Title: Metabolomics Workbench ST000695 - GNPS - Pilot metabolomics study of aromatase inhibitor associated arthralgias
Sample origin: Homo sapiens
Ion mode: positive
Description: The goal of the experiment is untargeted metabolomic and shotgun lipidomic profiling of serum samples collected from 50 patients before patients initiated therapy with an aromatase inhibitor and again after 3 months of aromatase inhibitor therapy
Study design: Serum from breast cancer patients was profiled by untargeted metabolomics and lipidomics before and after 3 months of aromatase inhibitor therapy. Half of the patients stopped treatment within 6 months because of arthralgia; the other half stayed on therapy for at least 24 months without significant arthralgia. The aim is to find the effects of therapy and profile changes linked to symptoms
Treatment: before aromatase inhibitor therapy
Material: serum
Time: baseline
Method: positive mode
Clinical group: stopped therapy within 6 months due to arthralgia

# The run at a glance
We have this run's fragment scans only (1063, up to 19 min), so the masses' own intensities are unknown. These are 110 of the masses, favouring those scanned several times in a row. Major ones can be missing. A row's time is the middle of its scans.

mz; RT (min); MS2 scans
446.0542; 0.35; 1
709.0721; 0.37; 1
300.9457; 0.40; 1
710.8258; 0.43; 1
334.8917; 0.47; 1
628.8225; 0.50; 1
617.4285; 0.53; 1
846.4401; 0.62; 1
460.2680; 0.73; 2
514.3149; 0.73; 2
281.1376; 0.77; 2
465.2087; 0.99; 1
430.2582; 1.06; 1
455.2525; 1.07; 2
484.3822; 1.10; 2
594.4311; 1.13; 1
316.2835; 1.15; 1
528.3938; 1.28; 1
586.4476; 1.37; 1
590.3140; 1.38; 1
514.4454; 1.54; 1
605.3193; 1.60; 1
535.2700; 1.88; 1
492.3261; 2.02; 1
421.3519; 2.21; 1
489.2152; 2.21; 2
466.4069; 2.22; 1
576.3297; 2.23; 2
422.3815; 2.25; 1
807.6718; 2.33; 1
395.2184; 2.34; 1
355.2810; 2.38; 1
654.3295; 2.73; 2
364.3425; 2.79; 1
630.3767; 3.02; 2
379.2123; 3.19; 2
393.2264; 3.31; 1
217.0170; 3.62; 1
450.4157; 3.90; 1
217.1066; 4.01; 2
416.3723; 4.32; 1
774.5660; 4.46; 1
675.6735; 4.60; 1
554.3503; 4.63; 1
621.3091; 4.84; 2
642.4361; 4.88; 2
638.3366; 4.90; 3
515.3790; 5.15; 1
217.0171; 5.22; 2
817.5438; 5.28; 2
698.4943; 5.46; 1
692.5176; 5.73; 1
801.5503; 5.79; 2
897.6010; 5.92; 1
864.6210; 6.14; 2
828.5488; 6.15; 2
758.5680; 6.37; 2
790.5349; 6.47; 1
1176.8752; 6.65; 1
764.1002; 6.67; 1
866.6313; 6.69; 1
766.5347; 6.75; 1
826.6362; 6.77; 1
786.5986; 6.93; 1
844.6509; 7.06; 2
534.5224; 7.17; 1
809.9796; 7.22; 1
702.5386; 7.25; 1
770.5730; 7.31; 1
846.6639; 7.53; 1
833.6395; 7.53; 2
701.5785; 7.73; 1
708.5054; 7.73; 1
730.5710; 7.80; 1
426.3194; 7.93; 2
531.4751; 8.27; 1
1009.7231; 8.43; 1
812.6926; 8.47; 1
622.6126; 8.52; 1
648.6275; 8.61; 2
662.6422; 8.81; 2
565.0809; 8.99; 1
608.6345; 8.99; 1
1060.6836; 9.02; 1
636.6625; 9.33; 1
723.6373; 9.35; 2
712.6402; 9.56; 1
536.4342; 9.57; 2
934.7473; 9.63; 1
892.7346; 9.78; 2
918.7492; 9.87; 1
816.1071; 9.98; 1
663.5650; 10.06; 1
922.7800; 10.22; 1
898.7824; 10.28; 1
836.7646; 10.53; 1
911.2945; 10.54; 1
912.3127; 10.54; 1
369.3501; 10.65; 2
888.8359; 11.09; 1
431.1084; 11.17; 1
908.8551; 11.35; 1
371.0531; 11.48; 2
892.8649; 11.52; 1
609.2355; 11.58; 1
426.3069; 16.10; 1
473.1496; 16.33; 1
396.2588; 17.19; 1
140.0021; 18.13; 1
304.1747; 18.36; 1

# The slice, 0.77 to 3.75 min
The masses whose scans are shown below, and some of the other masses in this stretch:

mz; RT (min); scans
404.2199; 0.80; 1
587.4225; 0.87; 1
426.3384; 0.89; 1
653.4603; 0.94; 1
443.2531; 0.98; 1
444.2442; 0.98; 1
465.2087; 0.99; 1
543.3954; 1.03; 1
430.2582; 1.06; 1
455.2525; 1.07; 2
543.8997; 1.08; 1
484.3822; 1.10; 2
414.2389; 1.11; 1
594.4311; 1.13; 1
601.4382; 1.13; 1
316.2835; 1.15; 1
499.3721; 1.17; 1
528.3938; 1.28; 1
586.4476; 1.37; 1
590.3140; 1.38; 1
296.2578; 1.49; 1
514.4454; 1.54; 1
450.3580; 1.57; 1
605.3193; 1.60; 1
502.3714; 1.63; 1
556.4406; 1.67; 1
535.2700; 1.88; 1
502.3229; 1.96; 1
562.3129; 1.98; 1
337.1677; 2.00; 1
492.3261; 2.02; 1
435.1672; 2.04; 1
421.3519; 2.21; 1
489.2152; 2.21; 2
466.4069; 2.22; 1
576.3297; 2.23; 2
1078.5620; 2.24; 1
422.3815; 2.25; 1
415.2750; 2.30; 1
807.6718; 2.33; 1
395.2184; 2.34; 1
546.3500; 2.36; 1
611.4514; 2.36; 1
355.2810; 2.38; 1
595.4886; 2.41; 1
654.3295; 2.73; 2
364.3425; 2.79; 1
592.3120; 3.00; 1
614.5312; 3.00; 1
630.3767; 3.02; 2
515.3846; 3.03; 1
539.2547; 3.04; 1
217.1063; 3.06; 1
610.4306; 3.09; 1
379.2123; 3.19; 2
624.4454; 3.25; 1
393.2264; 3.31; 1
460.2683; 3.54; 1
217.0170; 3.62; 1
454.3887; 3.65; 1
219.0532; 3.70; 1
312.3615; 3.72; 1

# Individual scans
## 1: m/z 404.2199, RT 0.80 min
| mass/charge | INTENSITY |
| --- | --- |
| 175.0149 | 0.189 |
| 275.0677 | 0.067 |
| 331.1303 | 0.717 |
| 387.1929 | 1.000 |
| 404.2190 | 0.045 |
Reads as metal adduct ion.

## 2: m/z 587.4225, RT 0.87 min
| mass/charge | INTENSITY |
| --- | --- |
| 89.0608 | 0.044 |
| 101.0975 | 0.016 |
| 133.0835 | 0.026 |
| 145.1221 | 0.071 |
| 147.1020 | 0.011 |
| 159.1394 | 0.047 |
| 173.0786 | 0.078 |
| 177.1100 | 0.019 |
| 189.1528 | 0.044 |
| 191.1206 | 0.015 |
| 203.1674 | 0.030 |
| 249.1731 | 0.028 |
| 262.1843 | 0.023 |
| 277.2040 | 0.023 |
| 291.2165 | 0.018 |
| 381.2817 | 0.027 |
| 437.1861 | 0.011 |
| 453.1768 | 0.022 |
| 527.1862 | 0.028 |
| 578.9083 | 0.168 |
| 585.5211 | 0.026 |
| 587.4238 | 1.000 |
Small ions: 159.1394 C9H19O2+, 89.0608 C4H9O2+. No confident formula. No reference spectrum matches.

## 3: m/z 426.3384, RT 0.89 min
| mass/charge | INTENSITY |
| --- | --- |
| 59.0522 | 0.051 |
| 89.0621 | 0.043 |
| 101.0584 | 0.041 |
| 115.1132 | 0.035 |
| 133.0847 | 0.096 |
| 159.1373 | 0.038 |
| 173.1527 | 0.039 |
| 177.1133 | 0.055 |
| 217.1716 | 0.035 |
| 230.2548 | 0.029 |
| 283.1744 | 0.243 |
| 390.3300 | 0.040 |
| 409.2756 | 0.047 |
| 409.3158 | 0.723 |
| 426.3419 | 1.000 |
C21H48NO7+; most likely C21H44O7 as [M+NH4]+. No structure assigned. Likely class: Organooxygen compounds.
Ranked candidates for C21H44O7 [M+NH4]+:
CCCCCCCCCOCCOCCOCCOCCOCCOCCO: 0.45
other: 0.55
Assigned peaks:
426.3419 C21H48NO7+ (precursor)
409.3158 C21H45O7+ (loss of NH3)
283.1744 C12H27O7+ (loss of C9H21N)
177.1133 C8H17O4+
173.1527 C10H21O2+
159.1373 C9H19O2+

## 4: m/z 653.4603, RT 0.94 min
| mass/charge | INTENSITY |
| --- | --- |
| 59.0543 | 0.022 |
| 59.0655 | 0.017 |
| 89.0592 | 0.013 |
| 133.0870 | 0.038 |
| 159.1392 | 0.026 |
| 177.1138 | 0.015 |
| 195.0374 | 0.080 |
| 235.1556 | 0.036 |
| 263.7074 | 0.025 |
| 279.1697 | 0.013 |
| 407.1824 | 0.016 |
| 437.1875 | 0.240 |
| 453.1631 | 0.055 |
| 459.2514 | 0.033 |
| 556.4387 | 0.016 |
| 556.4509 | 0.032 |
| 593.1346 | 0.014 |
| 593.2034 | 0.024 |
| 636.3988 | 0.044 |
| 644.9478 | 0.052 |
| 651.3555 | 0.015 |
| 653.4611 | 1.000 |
Small ions: 159.1392 C9H19O2+, 133.0870 C6H13O3+, 89.0592 C4H9O2+. No confident formula. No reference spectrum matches.

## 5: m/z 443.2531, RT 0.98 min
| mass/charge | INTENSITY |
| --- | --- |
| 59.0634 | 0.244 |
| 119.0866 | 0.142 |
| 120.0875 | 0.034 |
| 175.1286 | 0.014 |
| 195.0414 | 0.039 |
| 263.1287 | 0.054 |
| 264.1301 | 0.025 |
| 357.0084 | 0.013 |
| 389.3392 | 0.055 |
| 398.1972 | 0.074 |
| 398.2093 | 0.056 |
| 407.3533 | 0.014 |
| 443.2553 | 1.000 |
Mass differences fit C2H7N to 398.1972. Small ions: 119.0866 C9H11+. No confident formula. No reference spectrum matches.

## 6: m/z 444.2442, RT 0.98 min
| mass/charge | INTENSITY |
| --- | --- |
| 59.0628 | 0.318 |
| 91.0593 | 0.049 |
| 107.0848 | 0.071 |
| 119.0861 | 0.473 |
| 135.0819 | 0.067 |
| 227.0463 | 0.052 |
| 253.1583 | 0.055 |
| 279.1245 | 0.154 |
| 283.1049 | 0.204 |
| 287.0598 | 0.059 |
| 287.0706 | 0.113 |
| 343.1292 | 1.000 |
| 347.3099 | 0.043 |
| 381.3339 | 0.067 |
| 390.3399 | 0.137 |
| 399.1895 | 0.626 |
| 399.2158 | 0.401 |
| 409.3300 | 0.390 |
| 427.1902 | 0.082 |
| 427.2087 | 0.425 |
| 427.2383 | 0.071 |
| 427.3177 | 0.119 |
Mass differences fit C2H7N to 399.1895. Small ions: 135.0819 C9H11O+, 119.0861 C9H11+. No confident formula. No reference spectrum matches.

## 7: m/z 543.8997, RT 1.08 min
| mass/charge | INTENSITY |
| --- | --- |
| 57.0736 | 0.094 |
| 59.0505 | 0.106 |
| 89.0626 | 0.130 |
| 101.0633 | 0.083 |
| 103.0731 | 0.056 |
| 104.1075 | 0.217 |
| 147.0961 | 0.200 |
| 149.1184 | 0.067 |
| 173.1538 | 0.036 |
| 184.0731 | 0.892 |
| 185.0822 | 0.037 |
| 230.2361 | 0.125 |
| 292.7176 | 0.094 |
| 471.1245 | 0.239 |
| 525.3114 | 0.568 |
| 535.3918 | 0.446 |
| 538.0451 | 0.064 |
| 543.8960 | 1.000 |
Small ions: 149.1184 C7H17O3+, 104.1075 C5H14NO+. No confident formula. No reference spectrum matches.

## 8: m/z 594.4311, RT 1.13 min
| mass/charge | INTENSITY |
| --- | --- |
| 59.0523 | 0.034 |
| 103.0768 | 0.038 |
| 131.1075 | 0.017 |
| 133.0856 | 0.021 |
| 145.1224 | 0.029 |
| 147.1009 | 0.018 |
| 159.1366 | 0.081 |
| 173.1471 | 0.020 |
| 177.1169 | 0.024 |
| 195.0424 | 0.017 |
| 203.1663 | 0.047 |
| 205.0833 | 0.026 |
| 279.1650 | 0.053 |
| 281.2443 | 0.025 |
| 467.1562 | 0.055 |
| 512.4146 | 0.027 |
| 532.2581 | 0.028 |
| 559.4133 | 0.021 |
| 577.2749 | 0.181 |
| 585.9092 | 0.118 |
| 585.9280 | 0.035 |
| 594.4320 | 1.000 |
Small ions: 131.1075 C7H15O2+. No confident formula. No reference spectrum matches.

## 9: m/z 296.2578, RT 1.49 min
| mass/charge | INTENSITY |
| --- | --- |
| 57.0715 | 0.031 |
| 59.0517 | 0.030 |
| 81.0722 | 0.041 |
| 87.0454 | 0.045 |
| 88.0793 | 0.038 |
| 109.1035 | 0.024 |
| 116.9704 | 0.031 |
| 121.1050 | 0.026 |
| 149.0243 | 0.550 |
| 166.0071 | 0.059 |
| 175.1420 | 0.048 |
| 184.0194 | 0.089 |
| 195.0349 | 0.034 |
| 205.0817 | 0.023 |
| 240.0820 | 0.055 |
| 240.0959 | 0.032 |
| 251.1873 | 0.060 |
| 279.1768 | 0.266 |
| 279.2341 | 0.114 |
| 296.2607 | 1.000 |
Mass differences fit NH3 to 279.2341. Small ions: 87.0454 C4H7O2+. No confident formula. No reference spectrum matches.

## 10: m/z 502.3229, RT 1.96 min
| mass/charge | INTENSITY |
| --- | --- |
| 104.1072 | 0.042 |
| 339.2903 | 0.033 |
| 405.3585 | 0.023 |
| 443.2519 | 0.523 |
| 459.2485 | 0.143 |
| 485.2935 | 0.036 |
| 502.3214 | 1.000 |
Mass differences fit C3H9N to 443.2519. Small ions: 104.1072 C5H14NO+. No confident formula. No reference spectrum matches.

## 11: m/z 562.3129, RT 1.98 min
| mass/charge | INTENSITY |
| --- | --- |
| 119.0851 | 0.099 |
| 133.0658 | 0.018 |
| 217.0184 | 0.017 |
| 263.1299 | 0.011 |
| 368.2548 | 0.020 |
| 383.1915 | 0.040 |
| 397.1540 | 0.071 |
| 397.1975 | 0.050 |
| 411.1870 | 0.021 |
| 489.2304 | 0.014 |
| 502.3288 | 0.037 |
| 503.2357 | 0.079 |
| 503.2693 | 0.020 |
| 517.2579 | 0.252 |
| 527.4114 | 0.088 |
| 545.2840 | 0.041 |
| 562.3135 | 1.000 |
Mass differences fit C2H7N to 517.2579. Small ions: 119.0851 C9H11+. No confident formula. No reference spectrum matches.

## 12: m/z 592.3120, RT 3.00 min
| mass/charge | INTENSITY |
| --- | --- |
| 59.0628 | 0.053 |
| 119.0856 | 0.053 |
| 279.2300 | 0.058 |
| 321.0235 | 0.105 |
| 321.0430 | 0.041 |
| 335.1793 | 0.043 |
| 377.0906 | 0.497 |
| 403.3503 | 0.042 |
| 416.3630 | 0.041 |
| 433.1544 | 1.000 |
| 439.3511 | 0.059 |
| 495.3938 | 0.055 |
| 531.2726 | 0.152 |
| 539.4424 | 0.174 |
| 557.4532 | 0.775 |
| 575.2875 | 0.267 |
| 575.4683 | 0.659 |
Mass differences fit NH3 to 575.2875. Small ions: 119.0856 C9H11+. No confident formula. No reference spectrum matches.

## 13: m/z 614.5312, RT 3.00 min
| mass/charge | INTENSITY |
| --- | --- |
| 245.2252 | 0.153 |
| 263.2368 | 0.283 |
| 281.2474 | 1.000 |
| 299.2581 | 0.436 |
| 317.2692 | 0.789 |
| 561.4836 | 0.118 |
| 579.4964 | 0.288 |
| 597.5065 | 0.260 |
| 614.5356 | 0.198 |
C36H72NO6+; most likely C36H68O6 as [M+NH4]+. No structure assigned.
Assigned peaks:
614.5356 C36H72NO6+ (precursor)
597.5065 C36H69O6+ (loss of NH3)
579.4964 C36H67O5+ (loss of H2O + NH3)
317.2692 C18H37O4+
299.2581 C18H35O3+
281.2474 C18H33O2+
263.2368 C18H31O+
245.2252 C18H29+

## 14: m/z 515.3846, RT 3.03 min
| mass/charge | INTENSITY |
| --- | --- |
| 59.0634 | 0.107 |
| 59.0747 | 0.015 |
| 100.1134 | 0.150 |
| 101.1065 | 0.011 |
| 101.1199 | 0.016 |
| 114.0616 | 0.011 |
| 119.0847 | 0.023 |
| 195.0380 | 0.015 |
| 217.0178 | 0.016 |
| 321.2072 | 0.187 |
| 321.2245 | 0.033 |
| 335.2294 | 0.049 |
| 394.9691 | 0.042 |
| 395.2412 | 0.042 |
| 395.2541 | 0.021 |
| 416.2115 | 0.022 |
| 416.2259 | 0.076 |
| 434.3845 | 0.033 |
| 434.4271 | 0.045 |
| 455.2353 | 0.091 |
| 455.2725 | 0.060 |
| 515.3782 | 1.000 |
Small ions: 101.1065 C5H13N2+, 100.1134 C6H14N+. No confident formula. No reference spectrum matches.

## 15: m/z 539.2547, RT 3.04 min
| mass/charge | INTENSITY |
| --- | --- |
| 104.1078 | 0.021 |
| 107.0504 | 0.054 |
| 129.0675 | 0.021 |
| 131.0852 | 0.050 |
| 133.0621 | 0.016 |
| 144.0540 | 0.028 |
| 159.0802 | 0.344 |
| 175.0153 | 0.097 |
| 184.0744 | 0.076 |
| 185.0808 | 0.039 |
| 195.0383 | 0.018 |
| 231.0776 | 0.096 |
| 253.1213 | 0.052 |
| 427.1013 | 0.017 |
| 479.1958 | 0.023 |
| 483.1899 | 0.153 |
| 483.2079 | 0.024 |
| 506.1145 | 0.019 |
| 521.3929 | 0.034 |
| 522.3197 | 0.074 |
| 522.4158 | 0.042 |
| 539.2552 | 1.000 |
Small ions: 131.0852 C10H11+, 107.0504 C7H7O+, 104.1078 C5H14NO+. No confident formula. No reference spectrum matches.

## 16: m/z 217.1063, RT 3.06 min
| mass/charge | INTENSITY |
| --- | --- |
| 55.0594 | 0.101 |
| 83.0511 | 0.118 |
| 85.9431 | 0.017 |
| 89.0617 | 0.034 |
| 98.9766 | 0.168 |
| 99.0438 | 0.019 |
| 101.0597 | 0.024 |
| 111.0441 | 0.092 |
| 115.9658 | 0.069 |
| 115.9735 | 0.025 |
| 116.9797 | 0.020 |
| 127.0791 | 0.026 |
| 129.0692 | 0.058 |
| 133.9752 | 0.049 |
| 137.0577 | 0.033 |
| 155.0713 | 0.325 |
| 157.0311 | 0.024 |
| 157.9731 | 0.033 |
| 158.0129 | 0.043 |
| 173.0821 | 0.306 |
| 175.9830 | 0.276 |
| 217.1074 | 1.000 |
[M+H]+ of C10H16O5; best candidate, uncertain: Lactone G (AA-DEG), O=C1CCCCC(=O)OCCOCCO1.

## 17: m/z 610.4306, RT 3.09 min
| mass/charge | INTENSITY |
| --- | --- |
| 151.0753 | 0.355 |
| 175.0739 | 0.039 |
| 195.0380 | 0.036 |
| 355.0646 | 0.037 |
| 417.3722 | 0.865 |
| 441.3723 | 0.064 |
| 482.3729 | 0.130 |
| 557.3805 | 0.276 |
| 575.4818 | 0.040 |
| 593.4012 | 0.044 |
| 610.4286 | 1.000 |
C34H60NO8+; most likely C34H56O8 as [M+NH4]+. No structure assigned. Likely class: Prenol lipids.
Ranked candidates for C34H56O8 [M+NH4]+:
Cc1c(OC2OC(C(=O)O)C(O)C(O)C2O)cc2c(c1C)OC(C)(CCCC(C)CCCC(C)CCCC(C)C)CC2 (in silico): 0.19
other: 0.81
Assigned peaks:
610.4286 C34H60NO8+ (precursor)
482.3729 C24H52NO8+ (loss of C10H8)
441.3723 C30H49O2+ (loss of C4H11NO6)
417.3722 C28H49O2+ (loss of C6H11NO6)
151.0753 C9H11O2+

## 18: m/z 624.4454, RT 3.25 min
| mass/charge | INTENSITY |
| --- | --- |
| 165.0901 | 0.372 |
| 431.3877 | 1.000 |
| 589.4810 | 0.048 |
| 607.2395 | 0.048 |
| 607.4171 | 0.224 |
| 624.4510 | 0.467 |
Formula C33H63NO8 ([M+Na]+), rings plus double bonds: 3. No structure assigned.
Assigned peaks:
624.4510 C33H63NNaO8+ (precursor)
607.4171 C33H60NaO8+ (loss of NH3)
165.0901 C8H14NaO2+

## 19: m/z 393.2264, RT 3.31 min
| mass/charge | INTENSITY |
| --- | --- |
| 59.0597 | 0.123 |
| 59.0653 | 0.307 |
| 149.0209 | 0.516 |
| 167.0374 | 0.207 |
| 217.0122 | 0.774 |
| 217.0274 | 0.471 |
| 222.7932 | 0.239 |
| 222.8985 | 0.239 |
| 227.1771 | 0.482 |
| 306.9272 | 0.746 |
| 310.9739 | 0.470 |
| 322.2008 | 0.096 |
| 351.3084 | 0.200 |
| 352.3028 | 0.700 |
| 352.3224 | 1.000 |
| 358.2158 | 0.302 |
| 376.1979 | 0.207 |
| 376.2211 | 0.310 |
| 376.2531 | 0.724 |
Best ion formula, uncertain: C22H33O6+. A better scan would help confirm this.

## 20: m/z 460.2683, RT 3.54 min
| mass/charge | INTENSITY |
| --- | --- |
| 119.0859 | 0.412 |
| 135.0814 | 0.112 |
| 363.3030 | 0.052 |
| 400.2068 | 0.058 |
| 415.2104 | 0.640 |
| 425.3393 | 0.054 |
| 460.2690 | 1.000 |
Best ion formula, uncertain: C26H38NO6+.
Assigned peaks:
460.2690 C26H38NO6+ (precursor)
415.2104 C24H31O6+ (loss of C2H7N)
135.0814 C9H11O+
119.0859 C9H11+

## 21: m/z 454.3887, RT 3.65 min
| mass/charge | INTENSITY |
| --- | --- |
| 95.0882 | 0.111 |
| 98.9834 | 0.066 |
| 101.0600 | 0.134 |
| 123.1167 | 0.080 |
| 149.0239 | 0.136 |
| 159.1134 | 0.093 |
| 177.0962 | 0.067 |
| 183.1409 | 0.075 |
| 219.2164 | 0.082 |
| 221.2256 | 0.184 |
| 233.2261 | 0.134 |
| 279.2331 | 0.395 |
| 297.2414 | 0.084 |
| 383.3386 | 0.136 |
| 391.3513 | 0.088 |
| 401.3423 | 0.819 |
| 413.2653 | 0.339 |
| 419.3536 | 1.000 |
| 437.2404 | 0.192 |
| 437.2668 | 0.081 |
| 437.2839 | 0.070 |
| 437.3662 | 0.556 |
Best ion formula, uncertain: C27H52NO4+.
Assigned peaks:
437.3662 C27H49O4+ (loss of NH3)
419.3536 C27H47O3+ (loss of H2O + NH3)
401.3423 C27H45O2+ (loss of 2 H2O + NH3)
297.2414 C18H33O3+ (loss of C9H19NO)
279.2331 C18H31O2+ (loss of C9H21NO2)
233.2261 C17H29+
221.2256 C16H29+
123.1167 C9H15+
101.0600 C5H9O2+

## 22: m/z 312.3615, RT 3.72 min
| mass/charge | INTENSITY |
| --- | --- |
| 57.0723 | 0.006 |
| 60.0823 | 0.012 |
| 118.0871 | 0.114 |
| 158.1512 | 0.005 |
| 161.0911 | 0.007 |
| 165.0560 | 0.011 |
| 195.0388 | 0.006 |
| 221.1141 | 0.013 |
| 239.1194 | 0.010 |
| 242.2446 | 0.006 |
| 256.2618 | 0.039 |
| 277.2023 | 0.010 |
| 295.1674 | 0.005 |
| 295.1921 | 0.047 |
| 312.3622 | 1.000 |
Best ion formula, uncertain: C21H46N+.

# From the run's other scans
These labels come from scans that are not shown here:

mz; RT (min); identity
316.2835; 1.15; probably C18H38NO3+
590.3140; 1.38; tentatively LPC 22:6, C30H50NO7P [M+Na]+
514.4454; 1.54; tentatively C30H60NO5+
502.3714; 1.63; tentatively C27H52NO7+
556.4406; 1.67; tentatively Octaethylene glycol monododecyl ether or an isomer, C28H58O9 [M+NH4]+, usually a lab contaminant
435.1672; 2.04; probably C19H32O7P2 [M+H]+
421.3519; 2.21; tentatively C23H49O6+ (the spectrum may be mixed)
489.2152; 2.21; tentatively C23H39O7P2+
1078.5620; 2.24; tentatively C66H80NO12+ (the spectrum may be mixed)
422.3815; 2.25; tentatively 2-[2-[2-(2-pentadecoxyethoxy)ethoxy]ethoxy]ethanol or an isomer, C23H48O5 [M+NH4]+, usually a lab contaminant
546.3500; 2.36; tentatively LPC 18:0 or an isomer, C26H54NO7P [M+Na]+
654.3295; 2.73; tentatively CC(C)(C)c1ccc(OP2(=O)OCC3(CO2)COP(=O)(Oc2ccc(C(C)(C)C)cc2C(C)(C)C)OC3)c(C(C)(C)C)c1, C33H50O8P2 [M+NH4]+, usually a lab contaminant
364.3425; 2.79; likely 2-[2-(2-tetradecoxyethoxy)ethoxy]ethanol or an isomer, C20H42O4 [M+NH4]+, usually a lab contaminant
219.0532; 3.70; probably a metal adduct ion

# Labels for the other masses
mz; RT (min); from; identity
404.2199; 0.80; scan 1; probably a metal adduct ion
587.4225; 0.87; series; probably an ethoxylated polymer, in a series 44.026 Da apart in neutral mass
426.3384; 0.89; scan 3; probably C21H44O7 [M+NH4]+
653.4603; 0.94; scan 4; no label
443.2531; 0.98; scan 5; no label
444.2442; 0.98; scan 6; no label
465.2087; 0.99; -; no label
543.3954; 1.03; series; probably an ethoxylated polymer, in a series 44.026 Da apart in neutral mass
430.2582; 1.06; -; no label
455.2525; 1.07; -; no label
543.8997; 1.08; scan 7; no label
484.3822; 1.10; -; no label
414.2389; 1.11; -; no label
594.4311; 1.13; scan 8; no label
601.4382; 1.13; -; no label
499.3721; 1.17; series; probably an ethoxylated polymer, in a series 44.026 Da apart in neutral mass
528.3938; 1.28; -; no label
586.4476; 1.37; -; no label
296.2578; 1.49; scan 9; no label
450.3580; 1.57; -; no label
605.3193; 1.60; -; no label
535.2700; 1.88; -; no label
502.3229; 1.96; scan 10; no label
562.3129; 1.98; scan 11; no label
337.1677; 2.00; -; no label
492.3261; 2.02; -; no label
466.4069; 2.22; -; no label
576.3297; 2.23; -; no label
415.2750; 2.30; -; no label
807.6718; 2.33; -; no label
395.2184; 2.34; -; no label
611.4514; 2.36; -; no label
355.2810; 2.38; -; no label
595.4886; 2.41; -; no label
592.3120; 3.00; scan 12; no label
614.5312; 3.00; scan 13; probably C36H68O6 [M+NH4]+
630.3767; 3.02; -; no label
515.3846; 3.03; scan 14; no label
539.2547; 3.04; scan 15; no label
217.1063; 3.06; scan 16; tentatively Lactone G (AA-DEG), C10H16O5 [M+H]+, usually a lab contaminant
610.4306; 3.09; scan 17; probably C34H56O8 [M+NH4]+
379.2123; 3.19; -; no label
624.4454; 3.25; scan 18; probably C33H63NO8 [M+Na]+
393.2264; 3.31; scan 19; tentatively C22H33O6+
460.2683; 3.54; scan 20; tentatively C26H38NO6+
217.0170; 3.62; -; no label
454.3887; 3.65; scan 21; tentatively C27H52NO4+
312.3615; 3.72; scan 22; tentatively C21H46N+